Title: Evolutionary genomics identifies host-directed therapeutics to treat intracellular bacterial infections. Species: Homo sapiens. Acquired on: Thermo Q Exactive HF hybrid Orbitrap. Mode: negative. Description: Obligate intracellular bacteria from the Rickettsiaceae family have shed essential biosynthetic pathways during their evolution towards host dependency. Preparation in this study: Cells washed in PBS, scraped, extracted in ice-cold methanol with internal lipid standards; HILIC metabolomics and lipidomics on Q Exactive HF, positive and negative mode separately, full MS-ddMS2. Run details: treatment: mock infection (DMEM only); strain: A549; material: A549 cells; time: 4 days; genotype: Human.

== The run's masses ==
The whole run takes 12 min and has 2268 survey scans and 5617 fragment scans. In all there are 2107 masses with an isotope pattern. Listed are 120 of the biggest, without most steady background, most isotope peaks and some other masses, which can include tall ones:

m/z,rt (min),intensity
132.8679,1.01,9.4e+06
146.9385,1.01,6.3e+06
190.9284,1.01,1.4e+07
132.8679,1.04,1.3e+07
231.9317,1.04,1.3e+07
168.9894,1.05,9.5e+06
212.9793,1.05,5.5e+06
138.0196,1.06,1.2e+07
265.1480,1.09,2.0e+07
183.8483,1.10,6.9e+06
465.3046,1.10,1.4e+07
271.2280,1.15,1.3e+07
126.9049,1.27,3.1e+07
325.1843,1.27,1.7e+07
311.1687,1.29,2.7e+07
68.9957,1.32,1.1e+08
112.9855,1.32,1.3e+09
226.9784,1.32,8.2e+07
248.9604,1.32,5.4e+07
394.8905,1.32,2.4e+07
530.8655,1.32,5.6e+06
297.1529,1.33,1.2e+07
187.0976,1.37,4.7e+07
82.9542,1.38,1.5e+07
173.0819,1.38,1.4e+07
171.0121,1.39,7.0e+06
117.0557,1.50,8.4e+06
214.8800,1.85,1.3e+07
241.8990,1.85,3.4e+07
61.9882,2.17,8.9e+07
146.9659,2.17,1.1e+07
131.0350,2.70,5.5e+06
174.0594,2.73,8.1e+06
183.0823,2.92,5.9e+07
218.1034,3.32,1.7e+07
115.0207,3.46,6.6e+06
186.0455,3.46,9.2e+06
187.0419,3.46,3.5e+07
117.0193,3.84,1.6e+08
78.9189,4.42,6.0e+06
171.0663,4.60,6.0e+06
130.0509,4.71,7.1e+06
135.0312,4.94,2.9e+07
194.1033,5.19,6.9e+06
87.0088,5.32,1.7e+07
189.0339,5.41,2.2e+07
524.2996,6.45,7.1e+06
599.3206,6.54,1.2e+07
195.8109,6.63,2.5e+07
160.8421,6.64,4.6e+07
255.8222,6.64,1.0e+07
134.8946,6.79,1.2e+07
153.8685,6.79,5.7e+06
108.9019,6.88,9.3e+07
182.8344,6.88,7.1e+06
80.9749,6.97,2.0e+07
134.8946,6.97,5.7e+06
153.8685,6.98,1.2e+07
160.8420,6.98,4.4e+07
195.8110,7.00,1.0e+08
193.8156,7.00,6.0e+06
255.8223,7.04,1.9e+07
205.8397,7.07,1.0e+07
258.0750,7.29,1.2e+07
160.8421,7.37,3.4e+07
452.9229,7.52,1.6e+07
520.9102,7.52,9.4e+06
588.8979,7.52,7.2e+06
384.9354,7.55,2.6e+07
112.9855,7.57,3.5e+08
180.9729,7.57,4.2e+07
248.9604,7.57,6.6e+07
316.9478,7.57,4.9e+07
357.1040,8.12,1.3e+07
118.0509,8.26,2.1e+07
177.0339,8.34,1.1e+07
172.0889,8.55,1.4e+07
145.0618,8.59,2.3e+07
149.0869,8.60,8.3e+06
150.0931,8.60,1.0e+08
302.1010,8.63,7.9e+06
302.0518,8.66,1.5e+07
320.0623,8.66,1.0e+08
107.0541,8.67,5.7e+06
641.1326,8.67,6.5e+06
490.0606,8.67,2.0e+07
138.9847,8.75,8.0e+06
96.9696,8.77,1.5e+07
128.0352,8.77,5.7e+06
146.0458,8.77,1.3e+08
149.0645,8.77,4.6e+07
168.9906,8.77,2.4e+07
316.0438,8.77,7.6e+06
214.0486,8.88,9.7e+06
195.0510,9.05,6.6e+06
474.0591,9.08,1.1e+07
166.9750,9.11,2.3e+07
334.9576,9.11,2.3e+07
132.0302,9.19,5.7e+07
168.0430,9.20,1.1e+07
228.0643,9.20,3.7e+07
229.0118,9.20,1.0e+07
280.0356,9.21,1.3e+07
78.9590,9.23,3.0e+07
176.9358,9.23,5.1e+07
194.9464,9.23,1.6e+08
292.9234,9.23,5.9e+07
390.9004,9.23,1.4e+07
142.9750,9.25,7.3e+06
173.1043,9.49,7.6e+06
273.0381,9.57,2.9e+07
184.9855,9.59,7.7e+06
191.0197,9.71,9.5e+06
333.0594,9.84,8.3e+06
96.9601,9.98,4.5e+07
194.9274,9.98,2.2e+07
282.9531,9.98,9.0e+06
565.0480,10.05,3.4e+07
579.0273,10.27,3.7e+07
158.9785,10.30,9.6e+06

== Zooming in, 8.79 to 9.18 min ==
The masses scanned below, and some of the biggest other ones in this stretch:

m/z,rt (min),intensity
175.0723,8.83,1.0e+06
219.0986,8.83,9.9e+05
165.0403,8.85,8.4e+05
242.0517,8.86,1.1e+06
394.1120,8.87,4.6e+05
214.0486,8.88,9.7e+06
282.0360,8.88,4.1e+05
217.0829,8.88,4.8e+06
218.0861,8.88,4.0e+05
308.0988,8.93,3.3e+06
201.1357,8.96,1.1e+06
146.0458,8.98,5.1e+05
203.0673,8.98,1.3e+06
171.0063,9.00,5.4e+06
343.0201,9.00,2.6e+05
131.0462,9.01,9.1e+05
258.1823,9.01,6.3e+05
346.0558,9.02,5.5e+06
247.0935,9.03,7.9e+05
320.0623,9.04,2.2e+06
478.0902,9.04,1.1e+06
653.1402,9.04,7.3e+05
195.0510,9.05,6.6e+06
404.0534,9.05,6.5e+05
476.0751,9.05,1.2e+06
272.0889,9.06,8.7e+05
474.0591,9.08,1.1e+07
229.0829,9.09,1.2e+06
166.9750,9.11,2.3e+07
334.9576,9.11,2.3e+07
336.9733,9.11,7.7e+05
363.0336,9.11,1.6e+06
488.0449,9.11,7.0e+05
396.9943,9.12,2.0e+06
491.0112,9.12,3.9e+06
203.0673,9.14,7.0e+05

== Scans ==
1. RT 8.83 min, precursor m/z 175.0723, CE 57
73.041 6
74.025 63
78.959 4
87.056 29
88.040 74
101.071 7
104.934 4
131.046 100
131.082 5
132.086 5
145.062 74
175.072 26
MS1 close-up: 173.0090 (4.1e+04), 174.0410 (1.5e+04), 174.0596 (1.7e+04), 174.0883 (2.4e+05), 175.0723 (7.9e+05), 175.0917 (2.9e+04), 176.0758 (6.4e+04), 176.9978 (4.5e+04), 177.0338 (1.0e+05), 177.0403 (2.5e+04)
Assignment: C6H11N2O4-; most likely C6H12N2O4 as [M-H]-. No structure assigned. (p = 0.99). Likely class: Carboxylic acids and derivatives.
Annotated peaks:
- m/z 73.041 C2H5N2O-
- m/z 74.025 C2H4NO2-
- m/z 87.056 C3H7N2O-
- m/z 88.040 C3H6NO2-
- m/z 101.071 C4H9N2O-
- m/z 131.046 C4H7N2O3-
- m/z 131.082 C5H11N2O2-
- m/z 145.062 C5H9N2O3-
- m/z 175.072 precursor
Possible structures for C6H12N2O4 [M-H]- (probability):
- H-Thr-Gly-OH, CC(O)C(N)C(=O)NCC(=O)O, p=43%
- H-ser-ala-oh, CC(NC(=O)C(N)CO)C(=O)O, p=7%
- Glycyl-dl-threonine, CC(O)C(NC(=O)CN)C(=O)O, p=6%
- not listed, p=44%

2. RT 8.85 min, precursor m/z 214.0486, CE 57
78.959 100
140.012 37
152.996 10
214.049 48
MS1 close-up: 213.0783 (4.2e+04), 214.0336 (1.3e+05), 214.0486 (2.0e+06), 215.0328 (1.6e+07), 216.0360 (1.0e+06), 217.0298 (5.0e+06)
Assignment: Composition C5H13NO6P-; not identified further. (p = 1.00). Likely class: Glycerophospholipids.
Annotated peaks:
- m/z 78.959 O3P-
- m/z 140.012 C2H7NO4P-
- m/z 152.996 C3H6O5P-
- m/z 214.049 precursor

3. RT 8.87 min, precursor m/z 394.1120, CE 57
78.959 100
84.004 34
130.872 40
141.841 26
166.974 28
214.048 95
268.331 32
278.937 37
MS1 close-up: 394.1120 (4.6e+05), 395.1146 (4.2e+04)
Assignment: Composition C11H25NO12P-; not identified further. (p = 0.96).
Annotated peaks:
- m/z 78.959 O3P-
- m/z 166.974 C3H4O6P-
- m/z 214.048 C5H13NO6P-

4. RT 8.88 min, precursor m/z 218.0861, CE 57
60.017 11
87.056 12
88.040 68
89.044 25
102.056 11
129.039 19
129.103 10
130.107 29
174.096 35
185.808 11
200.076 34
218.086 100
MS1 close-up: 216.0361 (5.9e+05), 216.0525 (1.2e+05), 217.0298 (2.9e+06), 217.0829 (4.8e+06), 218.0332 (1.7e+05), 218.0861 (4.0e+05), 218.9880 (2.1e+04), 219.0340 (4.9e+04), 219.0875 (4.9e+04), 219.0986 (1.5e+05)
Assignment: Composition C8H13N2O5-; not identified further. What was isolated is the M+1 isotope of that ion.

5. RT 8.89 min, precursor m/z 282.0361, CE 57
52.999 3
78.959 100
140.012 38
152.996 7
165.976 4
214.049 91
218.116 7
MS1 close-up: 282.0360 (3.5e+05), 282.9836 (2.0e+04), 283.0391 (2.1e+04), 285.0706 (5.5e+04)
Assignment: [M-H+HCOONa]- of C5H14NO6P, probably glycerol-3-phosphoethanolamine, NCCOP(=O)(O)OCC(O)CO. (p = 0.70). Likely class: Glycerophospholipids. Another ion of the same compound would help confirm this.
Annotated peaks:
- m/z 78.959 O3P- metaphosphate
- m/z 140.012 C2H7NO4P- phosphoethanolamine
- m/z 152.996 C3H6O5P- glycerophosphate minus water
- m/z 214.049 C5H13NO6P-

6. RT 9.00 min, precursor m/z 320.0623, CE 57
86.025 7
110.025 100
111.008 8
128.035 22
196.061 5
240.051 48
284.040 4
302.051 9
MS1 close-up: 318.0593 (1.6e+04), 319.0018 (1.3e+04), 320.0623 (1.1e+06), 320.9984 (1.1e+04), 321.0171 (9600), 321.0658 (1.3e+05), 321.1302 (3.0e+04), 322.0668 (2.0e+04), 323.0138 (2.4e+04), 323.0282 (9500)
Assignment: C11H14NO10-; most likely C11H15NO10 as [M-H]-. No structure assigned. (p = 1.00). Likely class: Carboxylic acids and derivatives.
Annotated peaks:
- m/z 86.025 C3H4NO2-
- m/z 110.025 C5H4NO2-
- m/z 111.008 C5H3O3-
- m/z 128.035 C5H6NO3-
- m/z 196.061 C9H10NO4-
- m/z 240.051 C10H10NO6-
- m/z 284.040 C11H10NO8-
- m/z 302.051 C11H12NO9-
Possible structures for C11H15NO10 [M-H]- (probability):
- O=C(O)CCC(NC(=O)CC(O)(CC(=O)O)C(=O)O)C(=O)O, p=47%
- O=C(O)CCC(NC(=O)C(O)(CC(=O)O)CC(=O)O)C(=O)O, p=30%
- not listed, p=23%

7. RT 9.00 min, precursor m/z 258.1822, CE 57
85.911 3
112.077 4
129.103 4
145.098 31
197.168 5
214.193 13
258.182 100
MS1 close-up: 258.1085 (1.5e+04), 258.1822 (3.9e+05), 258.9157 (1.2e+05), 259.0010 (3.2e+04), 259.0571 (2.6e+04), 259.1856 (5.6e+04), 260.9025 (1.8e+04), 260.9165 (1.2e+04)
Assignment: C12H24N3O3-; most likely C12H25N3O3 as [M-H]-. No structure assigned. (p = 0.98). Likely class: Carboxylic acids and derivatives.
Annotated peaks:
- m/z 112.077 C6H10NO-
- m/z 129.103 C6H13N2O-
- m/z 145.098 C6H13N2O2-
- m/z 214.193 C11H24N3O-
- m/z 258.182 precursor
Possible structures for C12H25N3O3 [M-H]- (probability):
- isoleucyl-lysine, CCC(C)C(N)C(=O)NC(CCCCN)C(=O)O, p=19%
- leucyllysine, CC(C)CC(N)C(=O)NC(CCCCN)C(=O)O, p=12%
- 2-amino-6-(6-aminohexanoylamino)hexanoic acid, NCCCCCC(=O)NCCCCC(N)C(=O)O, p=4%
- not listed, p=65%

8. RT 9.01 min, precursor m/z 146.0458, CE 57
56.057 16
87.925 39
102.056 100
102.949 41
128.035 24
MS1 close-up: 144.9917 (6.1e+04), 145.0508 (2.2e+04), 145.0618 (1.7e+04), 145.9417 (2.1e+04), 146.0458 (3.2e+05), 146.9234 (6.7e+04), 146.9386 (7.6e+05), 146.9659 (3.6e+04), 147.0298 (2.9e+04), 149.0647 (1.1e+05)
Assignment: Best structure, with high confidence: glutamic acid, NC(CCC(=O)O)C(=O)O (C5H9NO4, [M-H]-). (p = 0.90). Likely class: Carboxylic acids and derivatives.
Annotated peaks:
- m/z 102.056 C4H8NO2-
- m/z 128.035 C5H6NO3-
Possible structures for C5H9NO4 [M-H]- (probability):
- glutamic acid, NC(CCC(=O)O)C(=O)O, p=90%
- not listed, p=10%

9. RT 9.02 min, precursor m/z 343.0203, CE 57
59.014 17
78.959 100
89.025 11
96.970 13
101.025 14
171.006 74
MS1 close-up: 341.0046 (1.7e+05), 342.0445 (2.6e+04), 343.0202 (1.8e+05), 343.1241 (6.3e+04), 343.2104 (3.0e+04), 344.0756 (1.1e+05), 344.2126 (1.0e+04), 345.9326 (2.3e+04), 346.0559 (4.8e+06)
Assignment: Ion formula probably C6H17O12P2-. (p = 0.86).
Annotated peaks:
- m/z 59.014 C2H3O2-
- m/z 78.959 O3P-
- m/z 89.025 C3H5O3-
- m/z 96.970 H2O4P-
- m/z 101.025 C4H5O3-
- m/z 171.006 C3H8O6P-

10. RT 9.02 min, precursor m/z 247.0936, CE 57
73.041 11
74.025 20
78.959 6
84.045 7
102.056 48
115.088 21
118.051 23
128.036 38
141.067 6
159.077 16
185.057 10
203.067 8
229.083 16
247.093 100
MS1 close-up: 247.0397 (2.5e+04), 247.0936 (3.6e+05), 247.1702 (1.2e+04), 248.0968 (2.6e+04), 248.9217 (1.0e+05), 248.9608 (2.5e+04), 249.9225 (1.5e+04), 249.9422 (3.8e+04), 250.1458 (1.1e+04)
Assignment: C9H15N2O6-; most likely C9H16N2O6 as [M-H]-. No structure assigned. (p = 0.96). Likely class: Carboxylic acids and derivatives.
Annotated peaks:
- m/z 73.041 C2H5N2O-
- m/z 74.025 C2H4NO2-
- m/z 84.045 C4H6NO-
- m/z 102.056 C4H8NO2-
- m/z 115.088 C5H11N2O-
- m/z 118.051 C4H8NO3-
- m/z 128.036 C5H6NO3-
- m/z 141.067 C6H9N2O2-
- m/z 159.077 C6H11N2O3-
- m/z 185.057 C7H9N2O4-
- m/z 203.067 C7H11N2O5-
- m/z 229.083 C9H13N2O5-
- m/z 247.093 precursor
Possible structures for C9H16N2O6 [M-H]- (probability):
- Thr-Glu, CC(O)C(N)C(=O)NC(CCC(=O)O)C(=O)O, p=18%
- Glu-Thr, CC(O)C(NC(=O)C(N)CCC(=O)O)C(=O)O, p=12%
- not listed, p=70%

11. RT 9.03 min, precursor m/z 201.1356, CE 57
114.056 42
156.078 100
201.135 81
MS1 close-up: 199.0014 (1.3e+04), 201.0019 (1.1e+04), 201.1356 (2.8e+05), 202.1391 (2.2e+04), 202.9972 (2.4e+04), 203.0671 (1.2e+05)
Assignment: C8H17N4O2-; most likely C8H18N4O2 as [M-H]-. No structure assigned. (p = 1.00). Likely class: Carboxylic acids and derivatives.
Annotated peaks:
- m/z 114.056 C5H8NO2-
- m/z 156.078 C6H10N3O2-
- m/z 201.135 precursor
Possible structures for C8H18N4O2 [M-H]- (probability):
- N,N-dimethylarginine, [H]N=C(NCCCC(N)C(=O)O)N(C)C, p=14%
- not listed, p=86%

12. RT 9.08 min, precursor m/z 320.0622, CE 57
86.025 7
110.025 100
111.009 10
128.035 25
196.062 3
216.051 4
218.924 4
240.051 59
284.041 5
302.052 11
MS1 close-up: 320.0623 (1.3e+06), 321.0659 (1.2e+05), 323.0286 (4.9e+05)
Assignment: C11H14NO10-; most likely C11H15NO10 as [M-H]-. No structure assigned. (p = 0.99). Likely class: Carboxylic acids and derivatives.
Annotated peaks:
- m/z 86.025 C3H4NO2-
- m/z 110.025 C5H4NO2-
- m/z 111.009 C5H3O3-
- m/z 128.035 C5H6NO3-
- m/z 240.051 C10H10NO6-
- m/z 284.041 C11H10NO8-
- m/z 302.052 C11H12NO9-
Possible structures for C11H15NO10 [M-H]- (probability):
- O=C(O)CCC(NC(=O)CC(O)(CC(=O)O)C(=O)O)C(=O)O, p=47%
- O=C(O)CCC(NC(=O)C(O)(CC(=O)O)CC(=O)O)C(=O)O, p=30%
- not listed, p=23%

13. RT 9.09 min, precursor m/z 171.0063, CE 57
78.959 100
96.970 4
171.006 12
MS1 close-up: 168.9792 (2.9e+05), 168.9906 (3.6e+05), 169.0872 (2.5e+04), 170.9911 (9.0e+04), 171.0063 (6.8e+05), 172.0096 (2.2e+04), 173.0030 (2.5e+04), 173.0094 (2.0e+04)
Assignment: C3H8O6P-; most likely C3H9O6P as [M-H]-. No structure assigned. (p = 0.98).
Annotated peaks:
- m/z 78.959 O3P-
- m/z 96.970 H2O4P-
- m/z 171.006 precursor

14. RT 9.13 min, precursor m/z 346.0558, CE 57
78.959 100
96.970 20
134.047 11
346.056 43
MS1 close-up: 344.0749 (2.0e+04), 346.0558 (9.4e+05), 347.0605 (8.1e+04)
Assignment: Putatively adenosine 5'-monophosphate (C10H14N5O7P, [M-H]-): Nc1ncnc2c1ncn2C1OC(COP(=O)(O)O)C(O)C1O Could also be 3'-AMP (Nc1ncnc2c1ncn2C1OC(CO)C(OP(=O)(O)O)C1O). Compound class: Purine nucleotides.
Annotated peaks:
- m/z 78.959 O3P-
- m/z 96.970 H2O4P-
- m/z 134.047 C5H4N5-
- m/z 346.056 precursor

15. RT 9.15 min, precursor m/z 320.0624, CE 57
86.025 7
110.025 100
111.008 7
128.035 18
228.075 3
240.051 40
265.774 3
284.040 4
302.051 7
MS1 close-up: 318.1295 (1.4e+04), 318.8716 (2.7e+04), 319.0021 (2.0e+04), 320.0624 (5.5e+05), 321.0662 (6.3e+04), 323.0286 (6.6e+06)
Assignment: C11H14NO10-; most likely C11H15NO10 as [M-H]-. No structure assigned. (p = 1.00). Likely class: Carboxylic acids and derivatives.
Annotated peaks:
- m/z 86.025 C3H4NO2-
- m/z 110.025 C5H4NO2-
- m/z 111.008 C5H3O3-
- m/z 128.035 C5H6NO3-
- m/z 240.051 C10H10NO6-
- m/z 302.051 C11H12NO9-
Possible structures for C11H15NO10 [M-H]- (probability):
- O=C(O)CCC(NC(=O)CC(O)(CC(=O)O)C(=O)O)C(=O)O, p=47%
- O=C(O)CCC(NC(=O)C(O)(CC(=O)O)CC(=O)O)C(=O)O, p=30%
- not listed, p=23%

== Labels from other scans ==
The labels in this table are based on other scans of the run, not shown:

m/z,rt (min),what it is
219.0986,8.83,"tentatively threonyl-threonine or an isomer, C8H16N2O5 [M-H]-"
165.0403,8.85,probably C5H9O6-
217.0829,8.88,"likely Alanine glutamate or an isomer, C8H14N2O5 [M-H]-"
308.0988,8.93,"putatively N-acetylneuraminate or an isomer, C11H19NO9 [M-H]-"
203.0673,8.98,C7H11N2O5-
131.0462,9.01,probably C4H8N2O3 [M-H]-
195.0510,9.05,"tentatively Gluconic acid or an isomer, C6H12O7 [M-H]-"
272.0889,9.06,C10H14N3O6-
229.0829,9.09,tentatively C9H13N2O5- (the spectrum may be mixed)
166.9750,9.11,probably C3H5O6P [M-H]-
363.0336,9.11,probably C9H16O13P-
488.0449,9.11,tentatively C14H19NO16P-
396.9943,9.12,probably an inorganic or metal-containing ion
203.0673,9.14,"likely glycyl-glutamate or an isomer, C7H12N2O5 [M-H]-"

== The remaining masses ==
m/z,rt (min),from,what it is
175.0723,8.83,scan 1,probably C6H12N2O4 [M-H]-
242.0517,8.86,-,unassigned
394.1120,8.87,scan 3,C11H25NO12P-
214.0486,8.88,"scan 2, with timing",probably [M-H]- of the molecule that gives 282.0360 (likely glycerol-3-phosphoethanolamine)
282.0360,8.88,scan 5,"likely glycerol-3-phosphoethanolamine, C5H14NO6P [M-H+HCOONa]-"
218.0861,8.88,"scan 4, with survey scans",probably an isotope peak of 217.0829
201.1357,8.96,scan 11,probably C8H18N4O2 [M-H]-
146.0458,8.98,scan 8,"glutamic acid, C5H9NO4 [M-H]-"
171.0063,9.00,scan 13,probably C3H9O6P [M-H]-
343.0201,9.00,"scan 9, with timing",probably [2M-H]- of the molecule that gives 171.0063 (C3H9O6P)
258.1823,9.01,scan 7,probably C12H25N3O3 [M-H]-
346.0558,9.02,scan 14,"putatively adenosine 5'-monophosphate or an isomer, C10H14N5O7P [M-H]-"
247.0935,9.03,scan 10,probably C9H16N2O6 [M-H]-
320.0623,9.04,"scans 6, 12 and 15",probably C11H15NO10 [M-H]-
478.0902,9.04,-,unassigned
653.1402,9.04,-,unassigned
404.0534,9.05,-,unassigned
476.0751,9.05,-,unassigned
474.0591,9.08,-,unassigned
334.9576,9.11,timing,probably [2M-H]- of the molecule that gives 166.9750 (C3H5O6P)
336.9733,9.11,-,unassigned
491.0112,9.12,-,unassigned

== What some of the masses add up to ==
- At 8.88 min, 2 masses probably come from one molecule, likely glycerol-3-phosphoethanolamine (C5H14NO6P): 282.0360 [M-H+HCOONa]- and 214.0486 [M-H]-.
- At 9.00 min, 2 masses probably come from one molecule, C3H9O6P: 171.0063 [M-H]- and 343.0201 [2M-H]-.
- At 9.11 min, 2 masses probably come from one molecule, C3H5O6P: 166.9750 [M-H]- and 334.9576 [2M-H]-.